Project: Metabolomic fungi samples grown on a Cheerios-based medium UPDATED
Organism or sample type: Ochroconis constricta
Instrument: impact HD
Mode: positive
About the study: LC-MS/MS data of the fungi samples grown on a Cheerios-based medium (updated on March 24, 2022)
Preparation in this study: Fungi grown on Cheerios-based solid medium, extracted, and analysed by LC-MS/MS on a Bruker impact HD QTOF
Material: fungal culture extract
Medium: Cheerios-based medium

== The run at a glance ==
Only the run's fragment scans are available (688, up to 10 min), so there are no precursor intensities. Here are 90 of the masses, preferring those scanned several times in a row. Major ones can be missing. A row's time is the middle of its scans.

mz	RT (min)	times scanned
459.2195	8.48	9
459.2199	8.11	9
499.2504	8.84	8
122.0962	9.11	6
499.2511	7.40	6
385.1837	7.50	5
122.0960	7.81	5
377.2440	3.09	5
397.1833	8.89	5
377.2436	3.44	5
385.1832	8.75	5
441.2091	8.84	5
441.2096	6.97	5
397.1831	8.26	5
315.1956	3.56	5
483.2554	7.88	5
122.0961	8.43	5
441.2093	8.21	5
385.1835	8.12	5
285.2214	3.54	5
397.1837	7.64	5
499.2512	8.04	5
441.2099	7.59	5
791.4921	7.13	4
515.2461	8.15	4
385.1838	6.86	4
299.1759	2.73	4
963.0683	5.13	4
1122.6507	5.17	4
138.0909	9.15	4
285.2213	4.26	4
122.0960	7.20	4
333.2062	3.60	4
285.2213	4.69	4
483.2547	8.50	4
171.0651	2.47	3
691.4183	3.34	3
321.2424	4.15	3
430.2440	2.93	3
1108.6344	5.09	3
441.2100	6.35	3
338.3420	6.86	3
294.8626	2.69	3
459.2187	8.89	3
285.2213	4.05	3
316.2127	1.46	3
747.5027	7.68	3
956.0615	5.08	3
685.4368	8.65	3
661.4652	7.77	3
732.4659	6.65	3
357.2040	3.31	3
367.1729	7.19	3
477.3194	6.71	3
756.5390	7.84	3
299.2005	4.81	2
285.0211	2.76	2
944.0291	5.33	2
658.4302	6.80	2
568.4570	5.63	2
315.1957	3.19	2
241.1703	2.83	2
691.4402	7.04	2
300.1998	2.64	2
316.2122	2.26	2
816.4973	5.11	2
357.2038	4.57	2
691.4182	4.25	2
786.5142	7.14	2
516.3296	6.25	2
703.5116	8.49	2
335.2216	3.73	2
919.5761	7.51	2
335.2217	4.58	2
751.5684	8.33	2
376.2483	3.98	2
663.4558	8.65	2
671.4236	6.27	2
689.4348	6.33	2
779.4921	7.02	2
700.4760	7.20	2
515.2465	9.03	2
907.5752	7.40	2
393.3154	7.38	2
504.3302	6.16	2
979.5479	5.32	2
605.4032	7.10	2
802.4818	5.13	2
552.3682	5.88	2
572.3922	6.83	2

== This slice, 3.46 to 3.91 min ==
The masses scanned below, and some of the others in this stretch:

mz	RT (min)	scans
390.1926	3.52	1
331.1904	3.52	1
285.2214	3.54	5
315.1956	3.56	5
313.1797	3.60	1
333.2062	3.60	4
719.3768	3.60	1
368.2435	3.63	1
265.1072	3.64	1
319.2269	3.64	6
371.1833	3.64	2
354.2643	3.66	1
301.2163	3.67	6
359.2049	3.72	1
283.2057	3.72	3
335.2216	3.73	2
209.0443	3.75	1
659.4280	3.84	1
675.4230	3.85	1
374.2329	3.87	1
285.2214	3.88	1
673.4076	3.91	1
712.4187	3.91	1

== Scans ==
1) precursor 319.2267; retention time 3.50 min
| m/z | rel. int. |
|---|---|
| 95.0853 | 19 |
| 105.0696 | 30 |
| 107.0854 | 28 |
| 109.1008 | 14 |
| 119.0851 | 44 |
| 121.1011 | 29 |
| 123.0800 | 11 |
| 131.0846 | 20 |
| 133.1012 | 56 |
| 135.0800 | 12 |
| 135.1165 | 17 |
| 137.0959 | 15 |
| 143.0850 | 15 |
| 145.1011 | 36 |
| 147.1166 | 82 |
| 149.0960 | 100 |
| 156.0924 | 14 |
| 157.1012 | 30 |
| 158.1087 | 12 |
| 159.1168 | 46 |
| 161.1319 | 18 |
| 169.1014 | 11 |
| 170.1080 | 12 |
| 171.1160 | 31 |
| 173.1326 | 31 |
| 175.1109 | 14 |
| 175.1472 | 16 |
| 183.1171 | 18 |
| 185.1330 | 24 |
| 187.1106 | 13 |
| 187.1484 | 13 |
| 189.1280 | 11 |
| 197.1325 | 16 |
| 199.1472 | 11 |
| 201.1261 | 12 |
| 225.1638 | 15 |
Ion C20H31O3+, likely [M+H]+ of C20H30O3; structure open.
Assigned peaks:
  225.1638 C17H21+
  201.1261 C14H17O+ (C6H14O2 lost)
  199.1472 C15H19+ (C5H12O3 lost)
  189.1280 C13H17O+ (C7H14O2 lost)
  187.1484 C14H19+ (C6H12O3 lost)
  187.1106 C13H15O+ (C7H16O2 lost)
  185.1330 C14H17+ (C6H14O3 lost)
  175.1472 C13H19+ (C7H12O3 lost)
  175.1109 C12H15O+ (C8H16O2 lost)
  173.1326 C13H17+ (C7H14O3 lost)
  171.1160 C13H15+ (C7H16O3 lost)
  170.1080 C13H14+•
  169.1014 C13H13+
  161.1319 C12H17+ (C8H14O3 lost)
  159.1168 C12H15+ (C8H16O3 lost)
  158.1087 C12H14+•
  157.1012 C12H13+ (C8H18O3 lost)
  156.0924 C12H12+•
  149.0960 C10H13O+ (C10H18O2 lost)
  147.1166 C11H15+ (C9H16O3 lost)
  145.1011 C11H13+ (C9H18O3 lost)
  143.0850 C11H11+ (C9H20O3 lost)
  137.0959 C9H13O+ (C11H18O2 lost)
  135.1165 C10H15+ (C10H16O3 lost)
  135.0800 C9H11O+ (C11H20O2 lost)
  133.1012 C10H13+ (C10H18O3 lost)
  131.0846 C10H11+ (C10H20O3 lost)
  123.0800 C8H11O+ (C12H20O2 lost)
  121.1011 C9H13+ (C11H18O3 lost)
  119.0851 C9H11+
  109.1008 C8H13+
  107.0854 C8H11+
  105.0696 C8H9+
  95.0853 C7H11+

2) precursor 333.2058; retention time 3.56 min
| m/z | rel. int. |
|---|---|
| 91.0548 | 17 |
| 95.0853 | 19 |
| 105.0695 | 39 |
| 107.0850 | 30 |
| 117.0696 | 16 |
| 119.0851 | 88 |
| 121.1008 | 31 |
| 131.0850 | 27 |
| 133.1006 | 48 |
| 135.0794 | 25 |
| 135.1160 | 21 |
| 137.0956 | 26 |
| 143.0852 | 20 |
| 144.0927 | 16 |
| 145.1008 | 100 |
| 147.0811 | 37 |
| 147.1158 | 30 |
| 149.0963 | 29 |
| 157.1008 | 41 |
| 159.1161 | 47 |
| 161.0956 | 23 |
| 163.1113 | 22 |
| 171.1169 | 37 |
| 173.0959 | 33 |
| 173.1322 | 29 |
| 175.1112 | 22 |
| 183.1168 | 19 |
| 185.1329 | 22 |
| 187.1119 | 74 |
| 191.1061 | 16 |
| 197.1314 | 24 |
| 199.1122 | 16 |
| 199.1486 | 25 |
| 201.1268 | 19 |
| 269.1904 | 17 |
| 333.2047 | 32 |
Ion C20H29O4+, likely [M+H]+ of C20H28O4; structure open.
Assigned peaks:
  333.2047 C20H29O4+ (precursor)
  269.1904 C19H25O+ (CH2O2 + H2O lost)
  201.1268 C14H17O+ (C6H12O3 lost)
  199.1486 C15H19+ (C5H10O4 lost)
  199.1122 C14H15O+ (C6H14O3 lost)
  197.1314 C15H17+ (C5H12O4 lost)
  191.1061 C12H15O2+ (C8H14O2 lost)
  187.1119 C13H15O+ (C7H14O3 lost)
  185.1329 C14H17+ (C6H12O4 lost)
  183.1168 C14H15+ (C6H14O4 lost)
  175.1112 C12H15O+ (C8H14O3 lost)
  173.1322 C13H17+ (C7H12O4 lost)
  173.0959 C12H13O+ (C8H16O3 lost)
  171.1169 C13H15+ (C7H14O4 lost)
  163.1113 C11H15O+ (C9H14O3 lost)
  161.0956 C11H13O+ (C9H16O3 lost)
  159.1161 C12H15+ (C8H14O4 lost)
  157.1008 C12H13+ (C8H16O4 lost)
  149.0963 C10H13O+ (C10H16O3 lost)
  147.1158 C11H15+ (C9H14O4 lost)
  147.0811 C10H11O+ (C10H18O3 lost)
  145.1008 C11H13+ (C9H16O4 lost)
  144.0927 C11H12+•
  143.0852 C11H11+ (C9H18O4 lost)
  137.0956 C9H13O+ (C11H16O3 lost)
  135.1160 C10H15+ (C10H14O4 lost)
  135.0794 C9H11O+ (C11H18O3 lost)
  133.1006 C10H13+
  131.0850 C10H11+
  121.1008 C9H13+
  119.0851 C9H11+
  117.0696 C9H9+
  107.0850 C8H11+
  105.0695 C8H9+
  95.0853 C7H11+
  91.0548 C7H7+

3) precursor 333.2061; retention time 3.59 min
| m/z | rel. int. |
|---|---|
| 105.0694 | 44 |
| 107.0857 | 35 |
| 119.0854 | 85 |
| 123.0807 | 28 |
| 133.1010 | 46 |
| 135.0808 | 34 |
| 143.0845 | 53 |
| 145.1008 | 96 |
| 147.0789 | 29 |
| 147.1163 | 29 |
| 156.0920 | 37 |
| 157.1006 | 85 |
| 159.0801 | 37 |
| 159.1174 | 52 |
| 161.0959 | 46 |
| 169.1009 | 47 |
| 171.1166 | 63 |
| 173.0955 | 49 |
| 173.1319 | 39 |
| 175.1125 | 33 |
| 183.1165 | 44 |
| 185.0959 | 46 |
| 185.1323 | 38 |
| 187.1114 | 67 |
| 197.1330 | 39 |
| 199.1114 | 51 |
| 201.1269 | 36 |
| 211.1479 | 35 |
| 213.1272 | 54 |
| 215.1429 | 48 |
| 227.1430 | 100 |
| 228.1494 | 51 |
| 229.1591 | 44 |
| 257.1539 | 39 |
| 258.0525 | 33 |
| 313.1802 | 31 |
Composition C20H29O4+; not identified further.
Assigned peaks:
  257.1539 C17H21O2+ (C3H8O2 lost)
  229.1591 C16H21O+ (C4H8O3 lost)
  227.1430 C16H19O+ (C4H10O3 lost)
  215.1429 C15H19O+ (C5H10O3 lost)
  213.1272 C15H17O+ (C5H12O3 lost)
  211.1479 C16H19+ (C4H10O4 lost)
  201.1269 C14H17O+ (C6H12O3 lost)
  199.1114 C14H15O+ (C6H14O3 lost)
  197.1330 C15H17+ (C5H12O4 lost)
  187.1114 C13H15O+ (C7H14O3 lost)
  185.1323 C14H17+ (C6H12O4 lost)
  185.0959 C13H13O+ (C7H16O3 lost)
  183.1165 C14H15+ (C6H14O4 lost)
  173.1319 C13H17+ (C7H12O4 lost)
  173.0955 C12H13O+ (C8H16O3 lost)
  171.1166 C13H15+ (C7H14O4 lost)
  169.1009 C13H13+ (C7H16O4 lost)
  161.0959 C11H13O+ (C9H16O3 lost)
  159.1174 C12H15+ (C8H14O4 lost)
  159.0801 C11H11O+ (C9H18O3 lost)
  157.1006 C12H13+ (C8H16O4 lost)
  147.1163 C11H15+ (C9H14O4 lost)
  145.1008 C11H13+ (C9H16O4 lost)
  143.0845 C11H11+ (C9H18O4 lost)
  135.0808 C9H11O+ (C11H18O3 lost)
  133.1010 C10H13+
  123.0807 C8H11O+
  119.0854 C9H11+
  107.0857 C8H11+
  105.0694 C8H9+

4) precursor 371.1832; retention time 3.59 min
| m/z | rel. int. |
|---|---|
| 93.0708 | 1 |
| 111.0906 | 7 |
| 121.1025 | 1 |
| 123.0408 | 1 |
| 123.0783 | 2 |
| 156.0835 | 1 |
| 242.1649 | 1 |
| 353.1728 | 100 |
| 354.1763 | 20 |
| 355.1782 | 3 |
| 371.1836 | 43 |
Ion formula probably C20H28NaO5+.
Assigned peaks:
  371.1836 C20H28NaO5+ (precursor)
  353.1728 C20H26NaO4+ (H2O lost)

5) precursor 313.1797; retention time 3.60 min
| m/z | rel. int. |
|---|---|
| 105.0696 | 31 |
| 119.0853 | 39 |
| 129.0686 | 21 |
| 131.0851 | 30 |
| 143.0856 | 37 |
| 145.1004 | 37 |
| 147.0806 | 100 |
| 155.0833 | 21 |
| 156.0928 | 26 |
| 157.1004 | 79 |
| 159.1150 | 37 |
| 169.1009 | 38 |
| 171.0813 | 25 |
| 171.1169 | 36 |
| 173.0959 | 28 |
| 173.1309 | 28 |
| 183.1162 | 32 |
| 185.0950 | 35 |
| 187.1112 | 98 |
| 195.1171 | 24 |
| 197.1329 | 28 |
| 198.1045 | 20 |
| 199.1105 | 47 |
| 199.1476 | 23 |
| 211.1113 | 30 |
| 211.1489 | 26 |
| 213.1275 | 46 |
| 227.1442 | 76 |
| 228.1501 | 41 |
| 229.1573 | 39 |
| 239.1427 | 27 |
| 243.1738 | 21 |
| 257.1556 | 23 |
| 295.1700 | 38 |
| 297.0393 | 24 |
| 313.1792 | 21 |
Composition C20H25O3+; not identified further.
Assigned peaks:
  313.1792 C20H25O3+ (precursor)
  295.1700 C20H23O2+ (H2O lost)
  243.1738 C17H23O+ (C3H2O2 lost)
  239.1427 C17H19O+ (C3H6O2 lost)
  229.1573 C16H21O+ (C4H4O2 lost)
  228.1501 C16H20O+•
  213.1275 C15H17O+ (C5H8O2 lost)
  211.1113 C15H15O+ (C5H10O2 lost)
  199.1476 C15H19+ (C5H6O3 lost)
  199.1105 C14H15O+ (C6H10O2 lost)
  198.1045 C14H14O+•
  197.1329 C15H17+ (C5H8O3 lost)
  195.1171 C15H15+ (C5H10O3 lost)
  187.1112 C13H15O+ (C7H10O2 lost)
  185.0950 C13H13O+ (C7H12O2 lost)
  183.1162 C14H15+ (C6H10O3 lost)
  173.0959 C12H13O+ (C8H12O2 lost)
  171.1169 C13H15+ (C7H10O3 lost)
  169.1009 C13H13+ (C7H12O3 lost)
  157.1004 C12H13+ (C8H12O3 lost)
  156.0928 C12H12+•
  147.0806 C10H11O+ (C10H14O2 lost)
  145.1004 C11H13+ (C9H12O3 lost)
  143.0856 C11H11+ (C9H14O3 lost)
  131.0851 C10H11+ (C10H14O3 lost)
  119.0853 C9H11+ (C11H14O3 lost)
  105.0696 C8H9+

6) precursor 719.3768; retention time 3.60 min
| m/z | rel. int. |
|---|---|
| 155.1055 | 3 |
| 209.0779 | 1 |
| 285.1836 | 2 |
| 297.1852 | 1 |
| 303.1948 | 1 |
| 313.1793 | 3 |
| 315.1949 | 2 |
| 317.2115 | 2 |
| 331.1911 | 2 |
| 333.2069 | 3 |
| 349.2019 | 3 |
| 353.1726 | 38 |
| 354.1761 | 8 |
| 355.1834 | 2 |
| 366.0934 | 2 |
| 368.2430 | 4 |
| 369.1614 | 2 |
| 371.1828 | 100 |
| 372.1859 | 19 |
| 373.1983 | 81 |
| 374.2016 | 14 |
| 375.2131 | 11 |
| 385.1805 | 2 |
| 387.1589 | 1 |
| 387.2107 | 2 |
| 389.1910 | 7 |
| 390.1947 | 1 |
Ion formula probably C40H56NaO10+. Class: Prenol lipids.
Assigned peaks:
  389.1910 C29H25O+
  375.2131 C20H32NaO5+
  373.1983 C20H30NaO5+
  371.1828 C20H28NaO5+
  353.1726 C20H26NaO4+

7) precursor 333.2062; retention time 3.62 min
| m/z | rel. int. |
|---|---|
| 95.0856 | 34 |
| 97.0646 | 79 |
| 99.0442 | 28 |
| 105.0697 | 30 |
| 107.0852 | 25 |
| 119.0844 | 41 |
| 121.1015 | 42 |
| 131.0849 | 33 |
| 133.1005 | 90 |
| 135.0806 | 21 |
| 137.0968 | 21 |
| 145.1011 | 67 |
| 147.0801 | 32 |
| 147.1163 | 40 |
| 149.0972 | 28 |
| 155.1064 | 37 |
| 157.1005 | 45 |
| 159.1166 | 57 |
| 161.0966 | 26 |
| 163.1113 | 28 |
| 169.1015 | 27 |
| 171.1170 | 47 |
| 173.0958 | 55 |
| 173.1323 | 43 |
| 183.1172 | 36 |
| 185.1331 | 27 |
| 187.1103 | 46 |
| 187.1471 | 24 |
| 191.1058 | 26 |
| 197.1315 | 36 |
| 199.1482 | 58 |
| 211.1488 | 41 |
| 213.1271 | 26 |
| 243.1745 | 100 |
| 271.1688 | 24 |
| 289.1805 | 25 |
Ion C20H29O4+, likely [M+H]+ of C20H28O4; structure open.
Assigned peaks:
  289.1805 C18H25O3+ (C2H4O lost)
  271.1688 C18H23O2+ (C2H6O2 lost)
  243.1745 C17H23O+ (C3H6O3 lost)
  213.1271 C15H17O+ (C5H12O3 lost)
  199.1482 C15H19+ (C5H10O4 lost)
  197.1315 C15H17+ (C5H12O4 lost)
  191.1058 C12H15O2+ (C8H14O2 lost)
  187.1471 C14H19+ (C6H10O4 lost)
  185.1331 C14H17+ (C6H12O4 lost)
  183.1172 C14H15+ (C6H14O4 lost)
  173.1323 C13H17+ (C7H12O4 lost)
  173.0958 C12H13O+ (C8H16O3 lost)
  171.1170 C13H15+ (C7H14O4 lost)
  169.1015 C13H13+ (C7H16O4 lost)
  163.1113 C11H15O+ (C9H14O3 lost)
  161.0966 C11H13O+ (C9H16O3 lost)
  159.1166 C12H15+ (C8H14O4 lost)
  157.1005 C12H13+ (C8H16O4 lost)
  155.1064 C9H15O2+ (C11H14O2 lost)
  147.1163 C11H15+ (C9H14O4 lost)
  147.0801 C10H11O+ (C10H18O3 lost)
  145.1011 C11H13+ (C9H16O4 lost)
  137.0968 C9H13O+ (C11H16O3 lost)
  135.0806 C9H11O+ (C11H18O3 lost)
  133.1005 C10H13+
  131.0849 C10H11+
  121.1015 C9H13+
  119.0844 C9H11+
  107.0852 C8H11+
  105.0697 C8H9+
  99.0442 C5H7O2+
  97.0646 C6H9O+
  95.0856 C7H11+

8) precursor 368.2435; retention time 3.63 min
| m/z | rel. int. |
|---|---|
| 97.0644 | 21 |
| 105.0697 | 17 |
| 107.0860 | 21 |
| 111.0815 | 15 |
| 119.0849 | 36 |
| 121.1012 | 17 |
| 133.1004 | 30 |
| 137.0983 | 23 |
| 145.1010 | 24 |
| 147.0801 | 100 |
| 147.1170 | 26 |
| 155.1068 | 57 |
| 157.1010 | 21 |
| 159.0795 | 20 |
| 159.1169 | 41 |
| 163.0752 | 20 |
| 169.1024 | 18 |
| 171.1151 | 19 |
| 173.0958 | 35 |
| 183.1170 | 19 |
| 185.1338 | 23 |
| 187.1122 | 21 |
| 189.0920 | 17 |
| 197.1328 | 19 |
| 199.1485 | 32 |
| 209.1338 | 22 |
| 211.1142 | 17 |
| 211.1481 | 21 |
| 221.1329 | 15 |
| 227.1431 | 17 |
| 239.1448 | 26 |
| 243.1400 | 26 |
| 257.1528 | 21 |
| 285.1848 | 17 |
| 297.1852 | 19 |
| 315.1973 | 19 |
Ion C20H34NO5+, likely [M+NH4]+ of C20H30O5; structure open.
Assigned peaks:
  297.1852 C20H25O2+
  285.1848 C19H25O2+
  257.1528 C17H21O2+
  221.1329 C17H17+
  199.1485 C15H19+
  197.1328 C15H17+
  187.1122 C13H15O+
  183.1170 C14H15+
  173.0958 C12H13O+
  163.0752 C10H11O2+
  159.1169 C12H15+
  159.0795 C11H11O+
  157.1010 C12H13+
  155.1068 C9H15O2+
  147.1170 C11H15+
  147.0801 C10H11O+
  145.1010 C11H13+
  133.1004 C10H13+
  121.1012 C9H13+
  119.0849 C9H11+
  107.0860 C8H11+
  105.0697 C8H9+
  97.0644 C6H9O+

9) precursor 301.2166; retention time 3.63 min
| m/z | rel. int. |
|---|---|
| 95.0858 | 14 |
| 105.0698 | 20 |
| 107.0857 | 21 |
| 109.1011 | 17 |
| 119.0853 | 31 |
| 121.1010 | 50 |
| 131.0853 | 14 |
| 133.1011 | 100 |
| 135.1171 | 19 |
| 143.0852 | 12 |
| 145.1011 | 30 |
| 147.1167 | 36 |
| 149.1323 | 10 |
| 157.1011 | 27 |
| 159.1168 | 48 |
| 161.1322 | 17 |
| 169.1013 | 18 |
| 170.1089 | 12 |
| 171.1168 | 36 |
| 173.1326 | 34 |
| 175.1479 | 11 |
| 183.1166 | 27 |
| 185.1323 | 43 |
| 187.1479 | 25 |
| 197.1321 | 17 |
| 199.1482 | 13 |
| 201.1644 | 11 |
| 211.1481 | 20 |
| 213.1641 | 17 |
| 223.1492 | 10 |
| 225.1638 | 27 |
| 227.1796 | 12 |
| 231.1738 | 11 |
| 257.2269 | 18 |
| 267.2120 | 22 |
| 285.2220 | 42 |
Appears at about the same time as scan 1, and together they fit one molecule, C20H30O3, as [M+H]+ there and [M+H-H2O]+ here. That would make the ion C20H29O2+.
Assigned peaks:
  257.2269 C19H29+ (CO2 lost)
  231.1738 C16H23O+ (C4H6O lost)
  227.1796 C17H23+ (C3H6O2 lost)
  225.1638 C17H21+ (C3H8O2 lost)
  213.1641 C16H21+ (C4H8O2 lost)
  211.1481 C16H19+ (C4H10O2 lost)
  201.1644 C15H21+ (C5H8O2 lost)
  199.1482 C15H19+ (C5H10O2 lost)
  197.1321 C15H17+ (C5H12O2 lost)
  187.1479 C14H19+ (C6H10O2 lost)
  185.1323 C14H17+ (C6H12O2 lost)
  183.1166 C14H15+ (C6H14O2 lost)
  175.1479 C13H19+ (C7H10O2 lost)
  173.1326 C13H17+ (C7H12O2 lost)
  171.1168 C13H15+ (C7H14O2 lost)
  170.1089 C13H14+•
  169.1013 C13H13+ (C7H16O2 lost)
  161.1322 C12H17+ (C8H12O2 lost)
  159.1168 C12H15+ (C8H14O2 lost)
  157.1011 C12H13+ (C8H16O2 lost)
  149.1323 C11H17+ (C9H12O2 lost)
  147.1167 C11H15+ (C9H14O2 lost)
  145.1011 C11H13+ (C9H16O2 lost)
  143.0852 C11H11+ (C9H18O2 lost)
  135.1171 C10H15+ (C10H14O2 lost)
  133.1011 C10H13+ (C10H16O2 lost)
  131.0853 C10H11+ (C10H18O2 lost)
  121.1010 C9H13+ (C11H16O2 lost)
  119.0853 C9H11+ (C11H18O2 lost)
  109.1011 C8H13+ (C12H16O2 lost)
  107.0857 C8H11+ (C12H18O2 lost)
  105.0698 C8H9+ (C12H20O2 lost)
  95.0858 C7H11+

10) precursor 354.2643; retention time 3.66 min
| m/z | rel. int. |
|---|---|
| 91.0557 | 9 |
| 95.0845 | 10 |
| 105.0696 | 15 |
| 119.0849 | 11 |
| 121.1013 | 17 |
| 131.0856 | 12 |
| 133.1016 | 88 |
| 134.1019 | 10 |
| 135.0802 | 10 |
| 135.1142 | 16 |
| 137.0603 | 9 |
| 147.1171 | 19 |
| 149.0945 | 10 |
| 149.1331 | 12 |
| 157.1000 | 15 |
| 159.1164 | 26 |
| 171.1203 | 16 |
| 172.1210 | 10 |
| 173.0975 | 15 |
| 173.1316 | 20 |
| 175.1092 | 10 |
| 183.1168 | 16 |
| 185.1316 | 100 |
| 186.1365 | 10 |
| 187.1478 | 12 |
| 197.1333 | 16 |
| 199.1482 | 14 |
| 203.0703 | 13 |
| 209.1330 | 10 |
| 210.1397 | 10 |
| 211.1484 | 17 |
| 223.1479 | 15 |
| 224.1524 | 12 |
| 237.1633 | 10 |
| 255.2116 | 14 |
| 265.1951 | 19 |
Ion C20H36NO4+, likely [M+NH4]+ of C20H32O4; structure open.
Assigned peaks:
  265.1951 C20H25+
  237.1633 C18H21+
  223.1479 C17H19+
  187.1478 C14H19+
  185.1316 C14H17+
  183.1168 C14H15+
  173.1316 C13H17+
  159.1164 C12H15+
  157.1000 C12H13+
  149.1331 C11H17+
  147.1171 C11H15+
  137.0603 C8H9O2+
  135.0802 C9H11O+
  133.1016 C10H13+
  131.0856 C10H11+
  121.1013 C9H13+
  119.0849 C9H11+
  105.0696 C8H9+
  95.0845 C7H11+

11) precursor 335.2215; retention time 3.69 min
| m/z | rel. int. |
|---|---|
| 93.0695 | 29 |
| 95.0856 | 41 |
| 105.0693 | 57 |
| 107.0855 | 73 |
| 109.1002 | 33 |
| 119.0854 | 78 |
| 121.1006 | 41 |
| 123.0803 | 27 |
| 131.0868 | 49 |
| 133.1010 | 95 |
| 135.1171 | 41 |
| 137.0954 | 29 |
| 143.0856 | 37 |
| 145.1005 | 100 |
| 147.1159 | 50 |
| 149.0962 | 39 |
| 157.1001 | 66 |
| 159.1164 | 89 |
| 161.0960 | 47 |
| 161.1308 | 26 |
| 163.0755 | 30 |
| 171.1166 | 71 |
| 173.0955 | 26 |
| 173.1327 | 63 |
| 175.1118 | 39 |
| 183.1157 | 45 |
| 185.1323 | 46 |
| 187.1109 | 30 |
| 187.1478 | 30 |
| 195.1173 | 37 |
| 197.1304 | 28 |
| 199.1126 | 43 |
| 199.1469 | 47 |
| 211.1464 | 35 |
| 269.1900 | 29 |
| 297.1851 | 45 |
Ion C20H31O4+, likely [M+H]+ of C20H30O4; structure open.
Assigned peaks:
  269.1900 C19H25O+
  199.1469 C15H19+ (C5H12O4 lost)
  187.1478 C14H19+ (C6H12O4 lost)
  187.1109 C13H15O+ (C7H16O3 lost)
  185.1323 C14H17+ (C6H14O4 lost)
  183.1157 C14H15+
  175.1118 C12H15O+ (C8H16O3 lost)
  173.1327 C13H17+ (C7H14O4 lost)
  173.0955 C12H13O+ (C8H18O3 lost)
  171.1166 C13H15+ (C7H16O4 lost)
  163.0755 C10H11O2+ (C10H20O2 lost)
  161.0960 C11H13O+ (C9H18O3 lost)
  159.1164 C12H15+ (C8H16O4 lost)
  157.1001 C12H13+ (C8H18O4 lost)
  149.0962 C10H13O+ (C10H18O3 lost)
  147.1159 C11H15+ (C9H16O4 lost)
  145.1005 C11H13+ (C9H18O4 lost)
  143.0856 C11H11+ (C9H20O4 lost)
  137.0954 C9H13O+ (C11H18O3 lost)
  135.1171 C10H15+
  133.1010 C10H13+
  123.0803 C8H11O+
  121.1006 C9H13+
  119.0854 C9H11+
  109.1002 C8H13+
  107.0855 C8H11+
  105.0693 C8H9+
  95.0856 C7H11+
  93.0695 C7H9+

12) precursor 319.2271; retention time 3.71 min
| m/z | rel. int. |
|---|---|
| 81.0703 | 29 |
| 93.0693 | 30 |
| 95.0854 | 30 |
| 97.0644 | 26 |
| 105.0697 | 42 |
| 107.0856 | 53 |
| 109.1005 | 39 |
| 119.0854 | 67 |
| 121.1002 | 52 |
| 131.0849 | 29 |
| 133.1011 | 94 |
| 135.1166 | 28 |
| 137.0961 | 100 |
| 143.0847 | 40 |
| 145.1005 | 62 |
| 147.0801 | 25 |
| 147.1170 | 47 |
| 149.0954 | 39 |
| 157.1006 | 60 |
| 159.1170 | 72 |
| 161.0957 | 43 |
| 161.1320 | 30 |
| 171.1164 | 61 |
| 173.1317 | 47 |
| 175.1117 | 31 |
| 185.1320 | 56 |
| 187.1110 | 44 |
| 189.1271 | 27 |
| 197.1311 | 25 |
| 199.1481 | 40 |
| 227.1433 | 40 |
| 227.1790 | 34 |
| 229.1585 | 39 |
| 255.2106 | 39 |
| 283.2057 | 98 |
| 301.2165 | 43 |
Composition C20H31O3+; not identified further.
Assigned peaks:
  301.2165 C20H29O2+ (H2O lost)
  283.2057 C20H27O+ (2 H2O lost)
  255.2106 C19H27+ (CH2O2 + H2O lost)
  229.1585 C16H21O+ (C4H10O2 lost)
  227.1790 C17H23+ (C3H8O3 lost)
  199.1481 C15H19+ (C5H12O3 lost)
  189.1271 C13H17O+ (C7H14O2 lost)
  187.1110 C13H15O+ (C7H16O2 lost)
  185.1320 C14H17+ (C6H14O3 lost)
  175.1117 C12H15O+ (C8H16O2 lost)
  173.1317 C13H17+ (C7H14O3 lost)
  171.1164 C13H15+ (C7H16O3 lost)
  161.1320 C12H17+ (C8H14O3 lost)
  161.0957 C11H13O+ (C9H18O2 lost)
  159.1170 C12H15+ (C8H16O3 lost)
  157.1006 C12H13+ (C8H18O3 lost)
  149.0954 C10H13O+ (C10H18O2 lost)
  147.1170 C11H15+ (C9H16O3 lost)
  147.0801 C10H11O+ (C10H20O2 lost)
  145.1005 C11H13+ (C9H18O3 lost)
  143.0847 C11H11+ (C9H20O3 lost)
  137.0961 C9H13O+ (C11H18O2 lost)
  135.1166 C10H15+ (C10H16O3 lost)
  133.1011 C10H13+ (C10H18O3 lost)
  131.0849 C10H11+ (C10H20O3 lost)
  121.1002 C9H13+ (C11H18O3 lost)
  119.0854 C9H11+
  109.1005 C8H13+
  107.0856 C8H11+
  105.0697 C8H9+
  97.0644 C6H9O+
  95.0854 C7H11+
  93.0693 C7H9+
  81.0703 C6H9+

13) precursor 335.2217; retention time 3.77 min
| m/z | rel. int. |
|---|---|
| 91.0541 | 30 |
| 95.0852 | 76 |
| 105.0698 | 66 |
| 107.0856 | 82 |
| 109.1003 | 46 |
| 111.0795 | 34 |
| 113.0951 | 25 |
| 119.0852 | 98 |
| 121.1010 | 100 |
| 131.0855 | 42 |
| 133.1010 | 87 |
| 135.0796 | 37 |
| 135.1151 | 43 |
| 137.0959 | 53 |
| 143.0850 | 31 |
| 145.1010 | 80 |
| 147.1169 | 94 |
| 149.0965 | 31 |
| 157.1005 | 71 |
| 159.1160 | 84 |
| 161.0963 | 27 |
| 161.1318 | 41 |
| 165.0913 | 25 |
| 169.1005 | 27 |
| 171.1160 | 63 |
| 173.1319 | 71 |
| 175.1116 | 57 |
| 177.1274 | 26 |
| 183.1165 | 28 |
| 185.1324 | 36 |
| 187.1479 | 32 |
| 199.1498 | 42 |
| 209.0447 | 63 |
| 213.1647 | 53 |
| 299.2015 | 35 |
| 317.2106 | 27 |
Ion C20H31O4+, likely [M+H]+ of C20H30O4; structure open.
Assigned peaks:
  317.2106 C20H29O3+ (H2O lost)
  187.1479 C14H19+ (C6H12O4 lost)
  185.1324 C14H17+ (C6H14O4 lost)
  183.1165 C14H15+
  177.1274 C12H17O+ (C8H14O3 lost)
  175.1116 C12H15O+ (C8H16O3 lost)
  173.1319 C13H17+ (C7H14O4 lost)
  171.1160 C13H15+ (C7H16O4 lost)
  169.1005 C13H13+
  165.0913 C10H13O2+ (C10H18O2 lost)
  161.1318 C12H17+ (C8H14O4 lost)
  161.0963 C11H13O+ (C9H18O3 lost)
  159.1160 C12H15+ (C8H16O4 lost)
  157.1005 C12H13+ (C8H18O4 lost)
  149.0965 C10H13O+ (C10H18O3 lost)
  147.1169 C11H15+ (C9H16O4 lost)
  145.1010 C11H13+ (C9H18O4 lost)
  143.0850 C11H11+ (C9H20O4 lost)
  137.0959 C9H13O+ (C11H18O3 lost)
  135.0796 C9H11O+
  133.1010 C10H13+
  131.0855 C10H11+
  121.1010 C9H13+
  119.0852 C9H11+
  113.0951 C7H13O+
  111.0795 C7H11O+
  109.1003 C8H13+
  107.0856 C8H11+
  105.0698 C8H9+
  95.0852 C7H11+
  91.0541 C7H7+

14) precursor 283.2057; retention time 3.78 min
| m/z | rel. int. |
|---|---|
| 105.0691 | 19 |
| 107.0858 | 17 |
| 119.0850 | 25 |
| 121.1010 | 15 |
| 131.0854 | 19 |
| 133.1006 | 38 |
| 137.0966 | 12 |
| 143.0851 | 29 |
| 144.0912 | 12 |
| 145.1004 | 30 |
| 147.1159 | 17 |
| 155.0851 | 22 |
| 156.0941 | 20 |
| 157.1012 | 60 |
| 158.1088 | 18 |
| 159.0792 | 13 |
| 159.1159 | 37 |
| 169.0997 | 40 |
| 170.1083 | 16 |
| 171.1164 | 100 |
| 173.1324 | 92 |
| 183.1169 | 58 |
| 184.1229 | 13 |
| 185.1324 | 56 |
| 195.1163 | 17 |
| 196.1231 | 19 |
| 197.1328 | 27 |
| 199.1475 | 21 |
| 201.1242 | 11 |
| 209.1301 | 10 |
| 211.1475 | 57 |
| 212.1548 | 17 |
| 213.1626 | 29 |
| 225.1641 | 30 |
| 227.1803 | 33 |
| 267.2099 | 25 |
Composition C20H27O+; not identified further.
Candidates for C20H26O [M+H]+, with the chance of each:
  CC(C=CC=C(C)C1=CC2=C(C1)C(C)(C)CCC2)=CC=O: 7%
  3,4-didehydroretinal, CC(C=CC=C(C)C=CC1=C(C)C=CCC1(C)C)=CC=O: 6%
  something else: 87%
Assigned peaks:
  225.1641 C17H21+ (C3H6O lost)
  213.1626 C16H21+ (C4H6O lost)
  212.1548 C16H20+•
  211.1475 C16H19+ (C4H8O lost)
  199.1475 C15H19+ (C5H8O lost)
  197.1328 C15H17+ (C5H10O lost)
  195.1163 C15H15+ (C5H12O lost)
  185.1324 C14H17+ (C6H10O lost)
  183.1169 C14H15+ (C6H12O lost)
  173.1324 C13H17+ (C7H10O lost)
  171.1164 C13H15+ (C7H12O lost)
  170.1083 C13H14+•
  159.1159 C12H15+ (C8H12O lost)
  159.0792 C11H11O+ (C9H16 lost)
  158.1088 C12H14+•
  157.1012 C12H13+ (C8H14O lost)
  156.0941 C12H12+•
  155.0851 C12H11+ (C8H16O lost)
  147.1159 C11H15+ (C9H12O lost)
  145.1004 C11H13+ (C9H14O lost)
  143.0851 C11H11+ (C9H16O lost)
  137.0966 C9H13O+ (C11H14 lost)
  133.1006 C10H13+ (C10H14O lost)
  131.0854 C10H11+ (C10H16O lost)
  121.1010 C9H13+ (C11H14O lost)
  119.0850 C9H11+ (C11H16O lost)
  107.0858 C8H11+ (C12H16O lost)
  105.0691 C8H9+ (C12H18O lost)

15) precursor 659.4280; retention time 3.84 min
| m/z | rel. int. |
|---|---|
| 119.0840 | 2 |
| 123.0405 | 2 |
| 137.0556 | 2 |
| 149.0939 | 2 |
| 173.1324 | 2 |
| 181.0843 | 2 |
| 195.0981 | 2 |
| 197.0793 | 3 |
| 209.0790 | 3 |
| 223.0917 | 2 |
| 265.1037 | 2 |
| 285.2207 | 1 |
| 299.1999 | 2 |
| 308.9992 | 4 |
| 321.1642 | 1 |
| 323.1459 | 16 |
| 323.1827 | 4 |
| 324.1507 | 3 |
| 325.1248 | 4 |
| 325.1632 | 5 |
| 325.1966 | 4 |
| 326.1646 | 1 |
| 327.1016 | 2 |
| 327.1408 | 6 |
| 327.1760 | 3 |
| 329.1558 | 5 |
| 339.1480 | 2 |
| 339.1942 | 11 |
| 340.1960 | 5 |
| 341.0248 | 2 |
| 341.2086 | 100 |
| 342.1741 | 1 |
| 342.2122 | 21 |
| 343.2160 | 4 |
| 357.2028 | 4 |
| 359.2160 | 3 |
Composition C40H60NaO6+; not identified further.
Assigned peaks:
  341.2086 C20H30NaO3+
  339.1942 C22H27O3+
  325.1632 C17H25O6+
  323.1827 C16H28NaO5+
  323.1459 C15H24NaO6+

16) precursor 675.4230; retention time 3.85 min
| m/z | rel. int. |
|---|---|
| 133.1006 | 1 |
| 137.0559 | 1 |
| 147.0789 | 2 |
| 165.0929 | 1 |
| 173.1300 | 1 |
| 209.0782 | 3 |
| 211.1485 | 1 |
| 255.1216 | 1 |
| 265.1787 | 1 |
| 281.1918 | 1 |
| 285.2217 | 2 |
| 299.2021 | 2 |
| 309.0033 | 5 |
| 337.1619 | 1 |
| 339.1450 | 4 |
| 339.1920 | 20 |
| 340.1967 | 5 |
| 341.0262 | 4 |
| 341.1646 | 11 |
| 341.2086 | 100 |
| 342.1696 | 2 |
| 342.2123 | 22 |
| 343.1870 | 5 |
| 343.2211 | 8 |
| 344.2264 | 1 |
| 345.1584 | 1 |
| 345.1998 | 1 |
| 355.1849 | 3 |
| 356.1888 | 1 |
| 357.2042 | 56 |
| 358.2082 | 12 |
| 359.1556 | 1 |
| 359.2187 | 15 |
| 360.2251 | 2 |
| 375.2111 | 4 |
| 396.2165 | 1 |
Ion C40H60NaO7+, likely [M+Na]+ of C40H60O7; structure open.
Assigned peaks:
  359.2187 C20H32NaO4+
  343.1870 C19H28NaO4+
  341.2086 C20H30NaO3+
  339.1920 C20H28NaO3+

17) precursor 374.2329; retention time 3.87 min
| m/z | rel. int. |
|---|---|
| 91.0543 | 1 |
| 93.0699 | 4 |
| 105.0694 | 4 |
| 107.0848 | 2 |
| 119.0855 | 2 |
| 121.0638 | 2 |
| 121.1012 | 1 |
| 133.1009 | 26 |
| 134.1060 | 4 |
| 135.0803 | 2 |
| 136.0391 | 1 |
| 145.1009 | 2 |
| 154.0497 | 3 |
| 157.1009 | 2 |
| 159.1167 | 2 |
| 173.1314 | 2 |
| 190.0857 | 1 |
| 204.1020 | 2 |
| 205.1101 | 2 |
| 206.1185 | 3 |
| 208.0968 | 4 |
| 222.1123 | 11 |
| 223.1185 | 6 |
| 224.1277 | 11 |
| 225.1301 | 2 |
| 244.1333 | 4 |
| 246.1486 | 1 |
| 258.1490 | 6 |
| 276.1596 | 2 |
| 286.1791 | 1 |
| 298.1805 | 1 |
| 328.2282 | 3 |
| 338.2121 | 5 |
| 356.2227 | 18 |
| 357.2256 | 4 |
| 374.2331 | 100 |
Ion C22H32NO4+, likely [M+H]+ of C22H31NO4; structure open.
Assigned peaks:
  374.2331 C22H32NO4+ (precursor)
  356.2227 C22H30NO3+ (H2O lost)
  338.2121 C22H28NO2+ (2 H2O lost)
  298.1805 C19H24NO2+ (C3H8O2 lost)
  286.1791 C18H24NO2+ (C4H8O2 lost)
  276.1596 C16H22NO3+ (C6H10O lost)
  258.1490 C16H20NO2+ (C6H12O2 lost)
  246.1486 C15H20NO2+ (C7H12O2 lost)
  244.1333 C15H18NO2+ (C7H14O2 lost)
  224.1277 C12H18NO3+ (C10H14O lost)
  222.1123 C12H16NO3+ (C10H16O lost)
  208.0968 C11H14NO3+ (C11H18O lost)
  204.1020 C12H14NO2+ (C10H18O2 lost)
  190.0857 C11H12NO2+ (C11H20O2 lost)
  173.1314 C13H17+
  159.1167 C12H15+
  157.1009 C12H13+
  154.0497 C7H8NO3+
  145.1009 C11H13+
  136.0391 C7H6NO2+
  135.0803 C9H11O+
  133.1009 C10H13+
  121.1012 C9H13+
  121.0638 C8H9O+
  119.0855 C9H11+
  107.0848 C8H11+
  105.0694 C8H9+
  93.0699 C7H9+
  91.0543 C7H7+

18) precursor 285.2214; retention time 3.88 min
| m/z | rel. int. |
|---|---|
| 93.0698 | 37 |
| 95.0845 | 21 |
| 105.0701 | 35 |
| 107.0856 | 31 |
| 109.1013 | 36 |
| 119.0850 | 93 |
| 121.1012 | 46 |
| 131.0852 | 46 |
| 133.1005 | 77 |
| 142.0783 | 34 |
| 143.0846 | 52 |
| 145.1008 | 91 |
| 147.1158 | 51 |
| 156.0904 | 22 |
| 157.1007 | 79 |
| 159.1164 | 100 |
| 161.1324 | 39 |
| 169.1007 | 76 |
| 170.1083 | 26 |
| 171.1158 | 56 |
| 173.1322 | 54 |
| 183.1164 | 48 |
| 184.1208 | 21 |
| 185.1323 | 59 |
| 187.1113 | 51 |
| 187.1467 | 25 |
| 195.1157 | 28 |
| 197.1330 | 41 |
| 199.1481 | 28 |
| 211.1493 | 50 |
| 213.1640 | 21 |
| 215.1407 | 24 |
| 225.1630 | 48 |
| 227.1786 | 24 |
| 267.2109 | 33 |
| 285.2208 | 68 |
Composition C20H29O+; not identified further.
Assigned peaks:
  285.2208 C20H29O+ (precursor)
  267.2109 C20H27+ (H2O lost)
  227.1786 C17H23+ (C3H6O lost)
  225.1630 C17H21+ (C3H8O lost)
  213.1640 C16H21+ (C4H8O lost)
  199.1481 C15H19+ (C5H10O lost)
  197.1330 C15H17+ (C5H12O lost)
  187.1113 C13H15O+ (C7H14 lost)
  185.1323 C14H17+ (C6H12O lost)
  183.1164 C14H15+ (C6H14O lost)
  173.1322 C13H17+ (C7H12O lost)
  171.1158 C13H15+ (C7H14O lost)
  170.1083 C13H14+•
  169.1007 C13H13+ (C7H16O lost)
  161.1324 C12H17+ (C8H12O lost)
  159.1164 C12H15+ (C8H14O lost)
  157.1007 C12H13+ (C8H16O lost)
  147.1158 C11H15+ (C9H14O lost)
  145.1008 C11H13+ (C9H16O lost)
  143.0846 C11H11+ (C9H18O lost)
  142.0783 C11H10+•
  133.1005 C10H13+ (C10H16O lost)
  131.0852 C10H11+ (C10H18O lost)
  121.1012 C9H13+ (C11H16O lost)
  119.0850 C9H11+ (C11H18O lost)
  109.1013 C8H13+ (C12H16O lost)
  107.0856 C8H11+ (C12H18O lost)
  105.0701 C8H9+ (C12H20O lost)
  95.0845 C7H11+ (C13H18O lost)
  93.0698 C7H9+ (C13H20O lost)

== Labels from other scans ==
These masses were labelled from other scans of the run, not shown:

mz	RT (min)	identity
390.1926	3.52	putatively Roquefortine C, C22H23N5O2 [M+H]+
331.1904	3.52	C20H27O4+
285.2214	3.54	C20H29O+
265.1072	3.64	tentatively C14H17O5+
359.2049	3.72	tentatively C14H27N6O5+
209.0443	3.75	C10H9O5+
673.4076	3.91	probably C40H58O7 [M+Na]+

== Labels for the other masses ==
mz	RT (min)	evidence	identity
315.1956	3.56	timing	probably [M+H-2H2O]+ of the molecule that gives 368.2435 (C20H30O5)
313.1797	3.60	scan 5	C20H25O3+
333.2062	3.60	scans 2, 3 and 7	probably C20H28O4 [M+H]+
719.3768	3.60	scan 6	tentatively C40H56NaO10+
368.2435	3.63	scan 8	probably C20H30O5 [M+NH4]+
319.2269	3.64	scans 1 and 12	probably C20H30O3 [M+H]+
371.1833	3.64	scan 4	tentatively C20H28NaO5+
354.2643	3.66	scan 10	probably C20H32O4 [M+NH4]+
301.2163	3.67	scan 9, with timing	probably [M+H-H2O]+ of the molecule that gives 319.2269 (C20H30O3)
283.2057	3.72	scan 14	C20H27O+
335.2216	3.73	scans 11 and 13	probably C20H30O4 [M+H]+
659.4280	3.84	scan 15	C40H60NaO6+
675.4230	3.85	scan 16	probably C40H60O7 [M+Na]+
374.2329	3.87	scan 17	probably C22H31NO4 [M+H]+
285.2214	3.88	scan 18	C20H29O+
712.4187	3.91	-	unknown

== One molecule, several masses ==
- At 3.63 min, 2 masses probably come from one molecule, C20H30O5: 368.2435 [M+NH4]+ and 315.1956 [M+H-2H2O]+.
- At 3.64 min, 2 masses probably come from one molecule, C20H30O3: 319.2269 [M+H]+ and 301.2163 [M+H-H2O]+.